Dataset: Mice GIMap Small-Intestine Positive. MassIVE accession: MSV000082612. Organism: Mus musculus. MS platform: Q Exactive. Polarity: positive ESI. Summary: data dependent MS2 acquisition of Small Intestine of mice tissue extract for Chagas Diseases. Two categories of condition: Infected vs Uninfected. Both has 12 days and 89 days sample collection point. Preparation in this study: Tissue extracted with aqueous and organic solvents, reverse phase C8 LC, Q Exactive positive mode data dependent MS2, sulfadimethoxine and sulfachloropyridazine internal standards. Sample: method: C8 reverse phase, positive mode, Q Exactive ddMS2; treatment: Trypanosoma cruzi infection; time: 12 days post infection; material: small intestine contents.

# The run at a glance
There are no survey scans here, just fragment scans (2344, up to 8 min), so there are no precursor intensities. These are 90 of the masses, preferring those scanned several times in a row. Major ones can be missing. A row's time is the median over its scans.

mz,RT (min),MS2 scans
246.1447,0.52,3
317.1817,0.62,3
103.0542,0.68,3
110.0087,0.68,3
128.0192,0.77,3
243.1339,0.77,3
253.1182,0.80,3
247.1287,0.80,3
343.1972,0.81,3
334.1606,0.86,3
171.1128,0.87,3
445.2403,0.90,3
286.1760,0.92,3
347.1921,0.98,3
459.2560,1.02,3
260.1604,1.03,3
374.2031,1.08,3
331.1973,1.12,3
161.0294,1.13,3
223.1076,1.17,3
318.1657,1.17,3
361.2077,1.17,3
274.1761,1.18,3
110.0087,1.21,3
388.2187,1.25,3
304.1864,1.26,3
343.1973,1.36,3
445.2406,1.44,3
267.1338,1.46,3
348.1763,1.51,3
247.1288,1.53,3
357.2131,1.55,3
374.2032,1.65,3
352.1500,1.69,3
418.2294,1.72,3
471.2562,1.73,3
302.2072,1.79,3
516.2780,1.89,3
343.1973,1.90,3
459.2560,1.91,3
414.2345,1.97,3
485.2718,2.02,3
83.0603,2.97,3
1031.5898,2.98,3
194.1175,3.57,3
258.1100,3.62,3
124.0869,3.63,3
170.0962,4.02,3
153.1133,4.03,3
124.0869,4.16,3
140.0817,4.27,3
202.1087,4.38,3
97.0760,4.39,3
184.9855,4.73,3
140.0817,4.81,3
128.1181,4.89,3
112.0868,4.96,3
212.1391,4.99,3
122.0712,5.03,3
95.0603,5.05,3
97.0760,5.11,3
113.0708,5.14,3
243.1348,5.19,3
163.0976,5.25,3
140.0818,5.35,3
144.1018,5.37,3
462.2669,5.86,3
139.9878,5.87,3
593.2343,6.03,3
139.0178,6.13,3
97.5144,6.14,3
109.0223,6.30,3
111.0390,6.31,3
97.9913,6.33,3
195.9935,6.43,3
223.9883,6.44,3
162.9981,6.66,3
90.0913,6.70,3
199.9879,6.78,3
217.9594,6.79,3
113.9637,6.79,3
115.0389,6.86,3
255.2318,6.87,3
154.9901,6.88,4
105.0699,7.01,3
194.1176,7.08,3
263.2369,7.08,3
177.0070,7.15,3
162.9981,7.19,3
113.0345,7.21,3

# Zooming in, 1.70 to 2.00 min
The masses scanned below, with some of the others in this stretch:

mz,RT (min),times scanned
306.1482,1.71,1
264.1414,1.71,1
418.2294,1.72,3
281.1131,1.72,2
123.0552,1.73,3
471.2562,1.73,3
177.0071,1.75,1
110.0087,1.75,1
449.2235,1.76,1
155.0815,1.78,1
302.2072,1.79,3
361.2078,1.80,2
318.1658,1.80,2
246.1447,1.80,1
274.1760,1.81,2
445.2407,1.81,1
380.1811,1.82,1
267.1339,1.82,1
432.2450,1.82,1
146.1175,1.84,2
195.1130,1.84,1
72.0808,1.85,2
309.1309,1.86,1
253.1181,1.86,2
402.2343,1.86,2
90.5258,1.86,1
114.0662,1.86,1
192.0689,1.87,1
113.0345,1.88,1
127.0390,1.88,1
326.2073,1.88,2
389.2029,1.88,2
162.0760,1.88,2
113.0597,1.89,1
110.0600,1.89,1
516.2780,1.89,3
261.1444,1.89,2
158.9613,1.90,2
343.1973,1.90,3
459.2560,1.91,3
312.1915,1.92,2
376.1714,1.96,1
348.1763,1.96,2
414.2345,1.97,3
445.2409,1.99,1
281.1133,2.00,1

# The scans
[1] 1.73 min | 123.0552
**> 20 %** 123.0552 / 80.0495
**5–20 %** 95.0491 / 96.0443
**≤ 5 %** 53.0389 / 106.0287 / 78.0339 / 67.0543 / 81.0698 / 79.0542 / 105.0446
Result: [M+H]+ of C6H6N2O; a weak lead is Nicotinamide, NC(=O)c1cccnc1 or something close to it. Estimated probability 0.67. Class: Pyridines and derivatives.
Ranked candidates for C6H6N2O [M+H]+:
- Nicotinamide, NC(=O)c1cccnc1, p=41%
- other, p=59%
Peaks:
- 123.0552 C6H7N2O+ (precursor)
- 106.0287 C6H4NO+ (loss of NH3)
- 96.0443 C5H6NO+ (loss of HCN)
- 80.0495 C5H6N+ (loss of HNCO)
- 78.0339 C5H4N+ (loss of CH3NO)
- 53.0389 C4H5+ (loss of C2H2N2O)

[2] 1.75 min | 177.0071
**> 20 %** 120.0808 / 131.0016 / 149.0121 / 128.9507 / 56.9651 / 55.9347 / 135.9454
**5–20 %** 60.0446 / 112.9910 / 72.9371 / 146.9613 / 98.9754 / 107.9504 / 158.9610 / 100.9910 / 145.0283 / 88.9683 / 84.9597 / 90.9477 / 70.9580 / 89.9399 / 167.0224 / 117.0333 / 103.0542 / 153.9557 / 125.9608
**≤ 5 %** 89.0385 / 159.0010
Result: Likely inorganic or metal-containing ion. Estimated probability 0.80.

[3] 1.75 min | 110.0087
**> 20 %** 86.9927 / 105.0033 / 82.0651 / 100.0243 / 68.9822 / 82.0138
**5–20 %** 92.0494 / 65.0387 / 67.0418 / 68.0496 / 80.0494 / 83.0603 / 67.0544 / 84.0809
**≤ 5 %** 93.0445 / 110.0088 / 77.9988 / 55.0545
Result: Reads as magnesium adduct ion (MgC3H4NO2+). Estimated probability 0.83.

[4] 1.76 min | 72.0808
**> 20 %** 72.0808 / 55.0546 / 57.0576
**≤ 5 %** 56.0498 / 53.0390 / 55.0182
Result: The ion is C4H10N+. Possibly formed in the source. Estimated probability 1.00.
Peaks:
- 72.0808 C4H10N+ (precursor)
- 56.0498 C3H6N+ (loss of CH4)
- 55.0546 C4H7+ (loss of NH3)

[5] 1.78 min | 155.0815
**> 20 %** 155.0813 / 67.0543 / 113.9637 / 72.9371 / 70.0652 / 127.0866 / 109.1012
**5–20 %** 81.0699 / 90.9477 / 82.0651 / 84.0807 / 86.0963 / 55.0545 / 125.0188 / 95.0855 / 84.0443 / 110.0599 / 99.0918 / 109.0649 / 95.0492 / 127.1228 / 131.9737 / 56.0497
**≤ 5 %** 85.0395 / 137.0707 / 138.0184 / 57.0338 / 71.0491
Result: Best ion formula, uncertain: C7H11N2O2+. Estimated probability 0.79.
Peaks:
- 155.0813 C7H11N2O2+ (precursor)
- 137.0707 C7H9N2O+ (loss of H2O)
- 127.0866 C6H11N2O+ (loss of CO)
- 110.0599 C6H8NO+ (loss of CH3NO)
- 99.0918 C5H11N2+ (loss of C2O2)
- 95.0492 C6H7O+ (loss of CH4N2O)
- 85.0395 C3H5N2O+ (loss of C4H6O)
- 84.0807 C5H10N+ (loss of C2HNO2)
- 84.0443 C4H6NO+ (loss of C3H5NO)
- 82.0651 C5H8N+ (loss of C2H3NO2)
- 81.0699 C6H9+ (loss of CH2N2O2)
- 71.0491 C4H7O+ (loss of C3H4N2O)
- 70.0652 C4H8N+ (loss of C3H3NO2)
- 67.0543 C5H7+ (loss of C2H4N2O2)
- 57.0338 C3H5O+ (loss of C4H6N2O)
- 56.0497 C3H6N+ (loss of C4H5NO2)
- 55.0545 C4H7+ (loss of C3H4N2O2)

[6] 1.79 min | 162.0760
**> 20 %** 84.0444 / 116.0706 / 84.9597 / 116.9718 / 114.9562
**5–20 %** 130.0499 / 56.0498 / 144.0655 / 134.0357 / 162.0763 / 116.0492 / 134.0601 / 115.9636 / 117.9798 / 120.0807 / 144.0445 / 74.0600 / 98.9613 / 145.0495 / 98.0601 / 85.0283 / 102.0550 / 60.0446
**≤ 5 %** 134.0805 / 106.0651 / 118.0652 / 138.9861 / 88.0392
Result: [M+H]+ of C6H11NO4; best candidate, uncertain: Glutamic acid gamma methyl ester, COC(=O)CCC(N)C(=O)O. Estimated probability 0.66. Class: Carboxylic acids and derivatives.
Ranked candidates for C6H11NO4 [M+H]+:
- Glutamic acid gamma methyl ester, COC(=O)CCC(N)C(=O)O, p=66%
- other, p=34%
Peaks:
- 162.0763 C6H12NO4+ (precursor)
- 145.0495 C6H9O4+ (loss of NH3)
- 144.0655 C6H10NO3+ (loss of H2O)
- 134.0805 C5H12NO3+ (loss of CO)
- 130.0499 C5H8NO3+ (loss of CH4O)
- 116.0706 C5H10NO2+ (loss of CH2O2)
- 102.0550 C4H8NO2+ (loss of C2H4O2)
- 98.0601 C5H8NO+ (loss of CH2O2 + H2O)
- 88.0392 C3H6NO2+ (loss of C3H6O2)
- 85.0283 C4H5O2+ (loss of C2H7NO2)
- 84.0444 C4H6NO+ (loss of C2H6O3)
- 74.0600 C3H8NO+ (loss of C3H4O3)
- 60.0446 C2H6NO+ (loss of C4H6O3)
- 56.0498 C3H6N+ (loss of C3H6O4)

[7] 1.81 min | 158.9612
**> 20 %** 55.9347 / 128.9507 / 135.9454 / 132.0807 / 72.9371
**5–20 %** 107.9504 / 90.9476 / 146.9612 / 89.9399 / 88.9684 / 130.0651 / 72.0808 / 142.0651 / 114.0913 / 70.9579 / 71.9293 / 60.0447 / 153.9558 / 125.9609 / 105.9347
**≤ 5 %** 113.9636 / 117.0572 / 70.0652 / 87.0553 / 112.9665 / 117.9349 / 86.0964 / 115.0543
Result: Reads as iron adduct ion (FeC3H5NO3+). Estimated probability 0.97.

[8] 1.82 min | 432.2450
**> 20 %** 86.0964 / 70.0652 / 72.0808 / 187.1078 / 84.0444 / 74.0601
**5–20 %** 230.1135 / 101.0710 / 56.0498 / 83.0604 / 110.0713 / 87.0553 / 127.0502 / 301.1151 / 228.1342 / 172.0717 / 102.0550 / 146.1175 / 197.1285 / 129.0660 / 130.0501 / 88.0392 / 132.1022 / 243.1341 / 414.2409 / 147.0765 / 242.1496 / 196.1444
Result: Best ion formula, uncertain: C18H34N5O7+. This scan alone may not settle the call. Estimated probability 0.79.
Peaks:
- 243.1341 C11H19N2O4+ (loss of C7H15N3O3)
- 242.1496 C11H20N3O3+ (loss of C7H14N2O4)
- 230.1135 C9H16N3O4+
- 228.1342 C10H18N3O3+
- 197.1285 C10H17N2O2+
- 196.1444 C10H18N3O+
- 187.1078 C8H15N2O3+
- 172.0717 C6H10N3O3+
- 147.0765 C5H11N2O3+
- 146.1175 C7H16NO2+
- 132.1022 C6H14NO2+
- 130.0501 C5H8NO3+
- 129.0660 C5H9N2O2+
- 127.0502 C5H7N2O2+
- 110.0713 C5H8N3+
- 102.0550 C4H8NO2+
- 101.0710 C4H9N2O+
- 88.0392 C3H6NO2+
- 87.0553 C3H7N2O+
- 86.0964 C5H12N+
- 84.0444 C4H6NO+
- 83.0604 C4H7N2+
- 74.0601 C3H8NO+
- 72.0808 C4H10N+
- 70.0652 C4H8N+
- 56.0498 C3H6N+

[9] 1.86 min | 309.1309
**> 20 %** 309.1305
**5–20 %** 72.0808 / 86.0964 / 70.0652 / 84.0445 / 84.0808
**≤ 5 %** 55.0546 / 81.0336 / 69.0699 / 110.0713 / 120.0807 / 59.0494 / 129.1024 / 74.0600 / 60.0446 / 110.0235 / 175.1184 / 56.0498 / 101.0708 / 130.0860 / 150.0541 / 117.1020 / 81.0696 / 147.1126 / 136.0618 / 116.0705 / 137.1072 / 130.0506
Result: Low-mass fragments fit 147.1126 C6H15N2O2+, 137.1072 C8H13N2+, 136.0618 C5H6N5+, 130.0860 C6H12NO2+, 129.1024 C6H13N2O+, 120.0807 C8H10N+, 117.1020 C5H13N2O+, 116.0705 C5H10NO2+, 110.0713 C5H8N3+, 110.0235 C5H4NO2+, 101.0708 C4H9N2O+, 86.0964 C5H12N+, 84.0808 C5H10N+, 84.0445 C4H6NO+, 81.0696 C6H9+, 81.0336 C5H5O+, 74.0600 C3H8NO+, 72.0808 C4H10N+, 70.0652 C4H8N+, 69.0699 C5H9+, 60.0446 C2H6NO+, 59.0494 C3H7O+, 56.0498 C3H6N+, 55.0546 C4H7+. Possible markers: 86.0964 (leucine or isoleucine immonium), 84.0808 (lysine or pipecolate immonium), 84.0445 (glutamate or glutamine fragment). Formula candidates: C12H17N6O4+, score 0.18.

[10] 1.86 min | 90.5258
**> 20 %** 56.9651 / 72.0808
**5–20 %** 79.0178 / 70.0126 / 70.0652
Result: No annotation.

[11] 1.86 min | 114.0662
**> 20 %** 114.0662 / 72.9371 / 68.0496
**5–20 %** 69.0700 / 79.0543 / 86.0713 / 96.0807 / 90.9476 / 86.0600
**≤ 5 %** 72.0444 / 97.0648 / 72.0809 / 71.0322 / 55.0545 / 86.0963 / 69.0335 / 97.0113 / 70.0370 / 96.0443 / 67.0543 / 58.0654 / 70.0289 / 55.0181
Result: The ion is C4H8N3O+.

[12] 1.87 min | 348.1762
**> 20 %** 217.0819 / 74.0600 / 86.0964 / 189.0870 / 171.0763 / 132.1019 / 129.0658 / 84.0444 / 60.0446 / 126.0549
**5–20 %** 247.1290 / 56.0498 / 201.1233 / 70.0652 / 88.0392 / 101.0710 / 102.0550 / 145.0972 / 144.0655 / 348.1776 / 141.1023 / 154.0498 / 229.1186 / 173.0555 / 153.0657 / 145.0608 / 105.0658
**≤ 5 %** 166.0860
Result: [M+H]+ of C14H25N3O7; a weak lead is Thr-Asp-Ile, CCC(C)C(NC(=O)C(CC(=O)O)NC(=O)C(N)C(C)O)C(=O)O or something close to it. Estimated probability 0.52. Class: Polypeptides.
Ranked candidates for C14H25N3O7 [M+H]+:
- Thr-Asp-Ile, CCC(C)C(NC(=O)C(CC(=O)O)NC(=O)C(N)C(C)O)C(=O)O, p=29%
- Thr-Asp-Leu, CC(C)CC(NC(=O)C(CC(=O)O)NC(=O)C(N)C(C)O)C(=O)O, p=10%
- other, p=61%
Peaks:
- 348.1776 C14H26N3O7+ (precursor)
- 247.1290 C10H19N2O5+ (loss of C4H7NO2)
- 229.1186 C10H17N2O4+ (loss of C4H9NO3)
- 217.0819 C8H13N2O5+ (loss of C6H13NO2)
- 201.1233 C9H17N2O3+ (loss of C5H9NO4)
- 189.0870 C7H13N2O4+ (loss of C7H13NO3)
- 173.0555 C6H9N2O4+ (loss of C8H17NO3)
- 171.0763 C7H11N2O3+ (loss of C7H15NO4)
- 166.0860 C9H12NO2+ (loss of C5H14N2O5)
- 154.0498 C7H8NO3+ (loss of C7H18N2O4)
- 153.0657 C7H9N2O2+ (loss of C7H17NO5)
- 145.0972 C6H13N2O2+
- 145.0608 C5H9N2O3+
- 144.0655 C6H10NO3+
- 141.1023 C7H13N2O+
- 132.1019 C6H14NO2+
- 129.0658 C5H9N2O2+
- 126.0549 C6H8NO2+
- 105.0658 C3H9N2O2+
- 102.0550 C4H8NO2+
- 101.0710 C4H9N2O+
- 88.0392 C3H6NO2+
- 86.0964 C5H12N+
- 84.0444 C4H6NO+
- 74.0600 C3H8NO+
- 70.0652 C4H8N+
- 60.0446 C2H6NO+
- 56.0498 C3H6N+

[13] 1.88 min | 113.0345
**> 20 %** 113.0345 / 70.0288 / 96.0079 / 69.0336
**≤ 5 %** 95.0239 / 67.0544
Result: [M+H]+ of C4H4N2O2; a weak lead is Uracil, O=c1cc[nH]c(=O)[nH]1 or something close to it. Estimated probability 0.58.
Ranked candidates for C4H4N2O2 [M+H]+:
- Uracil, O=c1cc[nH]c(=O)[nH]1, p=40%
- other, p=60%
Peaks:
- 113.0345 C4H5N2O2+ (precursor)
- 96.0079 C4H2NO2+ (loss of NH3)
- 95.0239 C4H3N2O+ (loss of H2O)
- 70.0288 C3H4NO+ (loss of HNCO)

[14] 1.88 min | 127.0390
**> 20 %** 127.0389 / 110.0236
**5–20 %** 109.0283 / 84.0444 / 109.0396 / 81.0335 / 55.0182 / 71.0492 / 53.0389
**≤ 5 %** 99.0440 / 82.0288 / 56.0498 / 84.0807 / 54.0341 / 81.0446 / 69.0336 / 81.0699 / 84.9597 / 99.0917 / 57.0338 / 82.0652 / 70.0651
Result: Precursor loses H2O to 109.0283, CO to 99.0440, CH2O2 to 81.0335, C2H2O3 to 53.0389. Low-mass fragments fit 109.0283 C6H5O2+, 99.0440 C5H7O2+, 82.0288 C4H4NO+, 81.0446 C4H5N2+, 81.0335 C5H5O+, 71.0492 C4H7O+, 69.0336 C4H5O+, 57.0338 C3H5O+, 55.0182 C3H3O+, 54.0341 C3H4N+, 53.0389 C4H5+.

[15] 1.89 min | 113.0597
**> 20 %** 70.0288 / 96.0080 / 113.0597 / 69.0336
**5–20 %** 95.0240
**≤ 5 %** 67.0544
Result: C6H9O2+; most likely C6H8O2 as [M+H]+. No structure assigned.

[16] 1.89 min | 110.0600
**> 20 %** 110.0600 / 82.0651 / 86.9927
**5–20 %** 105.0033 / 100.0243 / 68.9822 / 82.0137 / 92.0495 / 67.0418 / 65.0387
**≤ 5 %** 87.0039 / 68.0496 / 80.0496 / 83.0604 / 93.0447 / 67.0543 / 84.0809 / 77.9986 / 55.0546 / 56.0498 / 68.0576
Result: The ion is C6H8NO+. This scan alone may not settle the call.

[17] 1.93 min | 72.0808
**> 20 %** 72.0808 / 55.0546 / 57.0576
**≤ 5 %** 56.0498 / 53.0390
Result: The ion is C4H10N+. Possibly formed in the source. Estimated probability 1.00.
Peaks:
- 72.0808 C4H10N+ (precursor)
- 56.0498 C3H6N+ (loss of CH4)
- 55.0546 C4H7+ (loss of NH3)

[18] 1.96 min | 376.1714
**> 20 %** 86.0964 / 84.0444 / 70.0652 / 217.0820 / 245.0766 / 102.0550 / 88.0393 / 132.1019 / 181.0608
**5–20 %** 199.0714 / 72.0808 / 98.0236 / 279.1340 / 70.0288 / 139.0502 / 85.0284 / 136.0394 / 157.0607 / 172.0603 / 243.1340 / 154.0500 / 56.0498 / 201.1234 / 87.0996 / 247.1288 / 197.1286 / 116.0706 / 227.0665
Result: C15H26N3O8+; most likely C15H25N3O8 as [M+H]+. No structure assigned. Estimated probability 0.97.
Ranked candidates for C15H25N3O8 [M+H]+:
- Asp-Glu-Ile, CCC(C)C(NC(=O)C(CCC(=O)O)NC(=O)C(N)CC(=O)O)C(=O)O, p=12%
- Asp-Glu-Leu, CC(C)CC(NC(=O)C(CCC(=O)O)NC(=O)C(N)CC(=O)O)C(=O)O, p=10%
- Glu-Asp-Leu, CC(C)CC(NC(=O)C(CC(=O)O)NC(=O)C(N)CCC(=O)O)C(=O)O, p=3%
- other, p=75%
Peaks:
- 279.1340 C14H19N2O4+
- 247.1288 C10H19N2O5+ (loss of C5H7NO3)
- 245.0766 C9H13N2O6+ (loss of C6H13NO2)
- 243.1340 C11H19N2O4+ (loss of C4H7NO4)
- 227.0665 C9H11N2O5+ (loss of C6H15NO3)
- 217.0820 C8H13N2O5+ (loss of C7H13NO3)
- 201.1234 C9H17N2O3+ (loss of C6H9NO5)
- 199.0714 C8H11N2O4+ (loss of C7H15NO4)
- 197.1286 C10H17N2O2+ (loss of C5H9NO6)
- 181.0608 C8H9N2O3+ (loss of C7H17NO5)
- 172.0603 C7H10NO4+
- 157.0607 C6H9N2O3+
- 154.0500 C7H8NO3+
- 139.0502 C6H7N2O2+
- 136.0394 C7H6NO2+
- 132.1019 C6H14NO2+
- 116.0706 C5H10NO2+
- 102.0550 C4H8NO2+
- 98.0236 C4H4NO2+
- 88.0393 C3H6NO2+
- 86.0964 C5H12N+
- 85.0284 C4H5O2+
- 84.0444 C4H6NO+
- 72.0808 C4H10N+
- 70.0652 C4H8N+
- 70.0288 C3H4NO+
- 56.0498 C3H6N+

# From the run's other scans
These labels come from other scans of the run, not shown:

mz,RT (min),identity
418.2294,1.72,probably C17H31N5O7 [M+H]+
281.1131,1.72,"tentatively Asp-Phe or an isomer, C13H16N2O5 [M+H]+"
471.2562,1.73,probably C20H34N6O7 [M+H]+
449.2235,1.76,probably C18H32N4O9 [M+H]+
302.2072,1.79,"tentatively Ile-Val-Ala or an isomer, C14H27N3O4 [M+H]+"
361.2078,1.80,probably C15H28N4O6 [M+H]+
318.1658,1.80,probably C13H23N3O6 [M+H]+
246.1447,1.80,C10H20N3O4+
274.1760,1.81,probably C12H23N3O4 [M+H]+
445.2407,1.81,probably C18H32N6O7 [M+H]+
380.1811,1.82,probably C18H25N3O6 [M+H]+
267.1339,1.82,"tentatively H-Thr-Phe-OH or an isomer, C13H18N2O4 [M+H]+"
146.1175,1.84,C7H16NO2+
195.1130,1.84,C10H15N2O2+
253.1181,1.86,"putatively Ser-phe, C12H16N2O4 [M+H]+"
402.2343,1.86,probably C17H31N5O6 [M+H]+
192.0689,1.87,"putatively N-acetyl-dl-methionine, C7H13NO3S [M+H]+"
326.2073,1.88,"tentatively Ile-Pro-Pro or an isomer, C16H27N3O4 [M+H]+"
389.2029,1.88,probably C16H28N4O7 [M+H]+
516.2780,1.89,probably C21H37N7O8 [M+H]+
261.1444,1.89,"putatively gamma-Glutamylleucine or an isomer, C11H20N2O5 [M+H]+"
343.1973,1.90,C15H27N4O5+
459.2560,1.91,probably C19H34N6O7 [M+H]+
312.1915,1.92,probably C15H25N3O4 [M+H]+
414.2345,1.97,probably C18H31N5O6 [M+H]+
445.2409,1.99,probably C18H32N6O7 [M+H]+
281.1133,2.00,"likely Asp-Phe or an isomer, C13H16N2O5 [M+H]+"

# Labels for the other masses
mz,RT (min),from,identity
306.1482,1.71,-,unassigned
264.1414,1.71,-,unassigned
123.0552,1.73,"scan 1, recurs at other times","tentatively Nicotinamide or an isomer, C6H6N2O [M+H]+ (perhaps background, or a peak's tail)"
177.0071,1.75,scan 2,probably an inorganic or metal-containing ion
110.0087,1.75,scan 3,probably a magnesium adduct ion
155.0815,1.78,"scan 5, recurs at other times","tentatively C7H11N2O2+ (perhaps background, or a peak's tail)"
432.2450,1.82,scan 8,tentatively C18H34N5O7+
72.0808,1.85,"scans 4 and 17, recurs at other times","C4H10N+ (perhaps background, or a peak's tail)"
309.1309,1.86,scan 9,unassigned
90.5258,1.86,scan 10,unassigned
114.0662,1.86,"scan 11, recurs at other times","probably C4H8N3O+ (perhaps background, or a peak's tail)"
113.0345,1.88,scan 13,"tentatively Uracil or an isomer, C4H4N2O2 [M+H]+"
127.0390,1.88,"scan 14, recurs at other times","unassigned (perhaps background, or a peak's tail)"
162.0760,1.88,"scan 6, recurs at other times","tentatively Glutamic acid gamma methyl ester, C6H11NO4 [M+H]+ (perhaps background, or a peak's tail)"
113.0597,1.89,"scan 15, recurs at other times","probably C6H8O2 [M+H]+ (perhaps background, or a peak's tail)"
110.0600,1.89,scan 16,probably C6H8NO+
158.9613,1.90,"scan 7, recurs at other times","probably an iron adduct ion (perhaps background, or a peak's tail)"
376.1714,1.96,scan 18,probably C15H25N3O8 [M+H]+
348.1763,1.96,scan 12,"tentatively Thr-Asp-Ile or an isomer, C14H25N3O7 [M+H]+"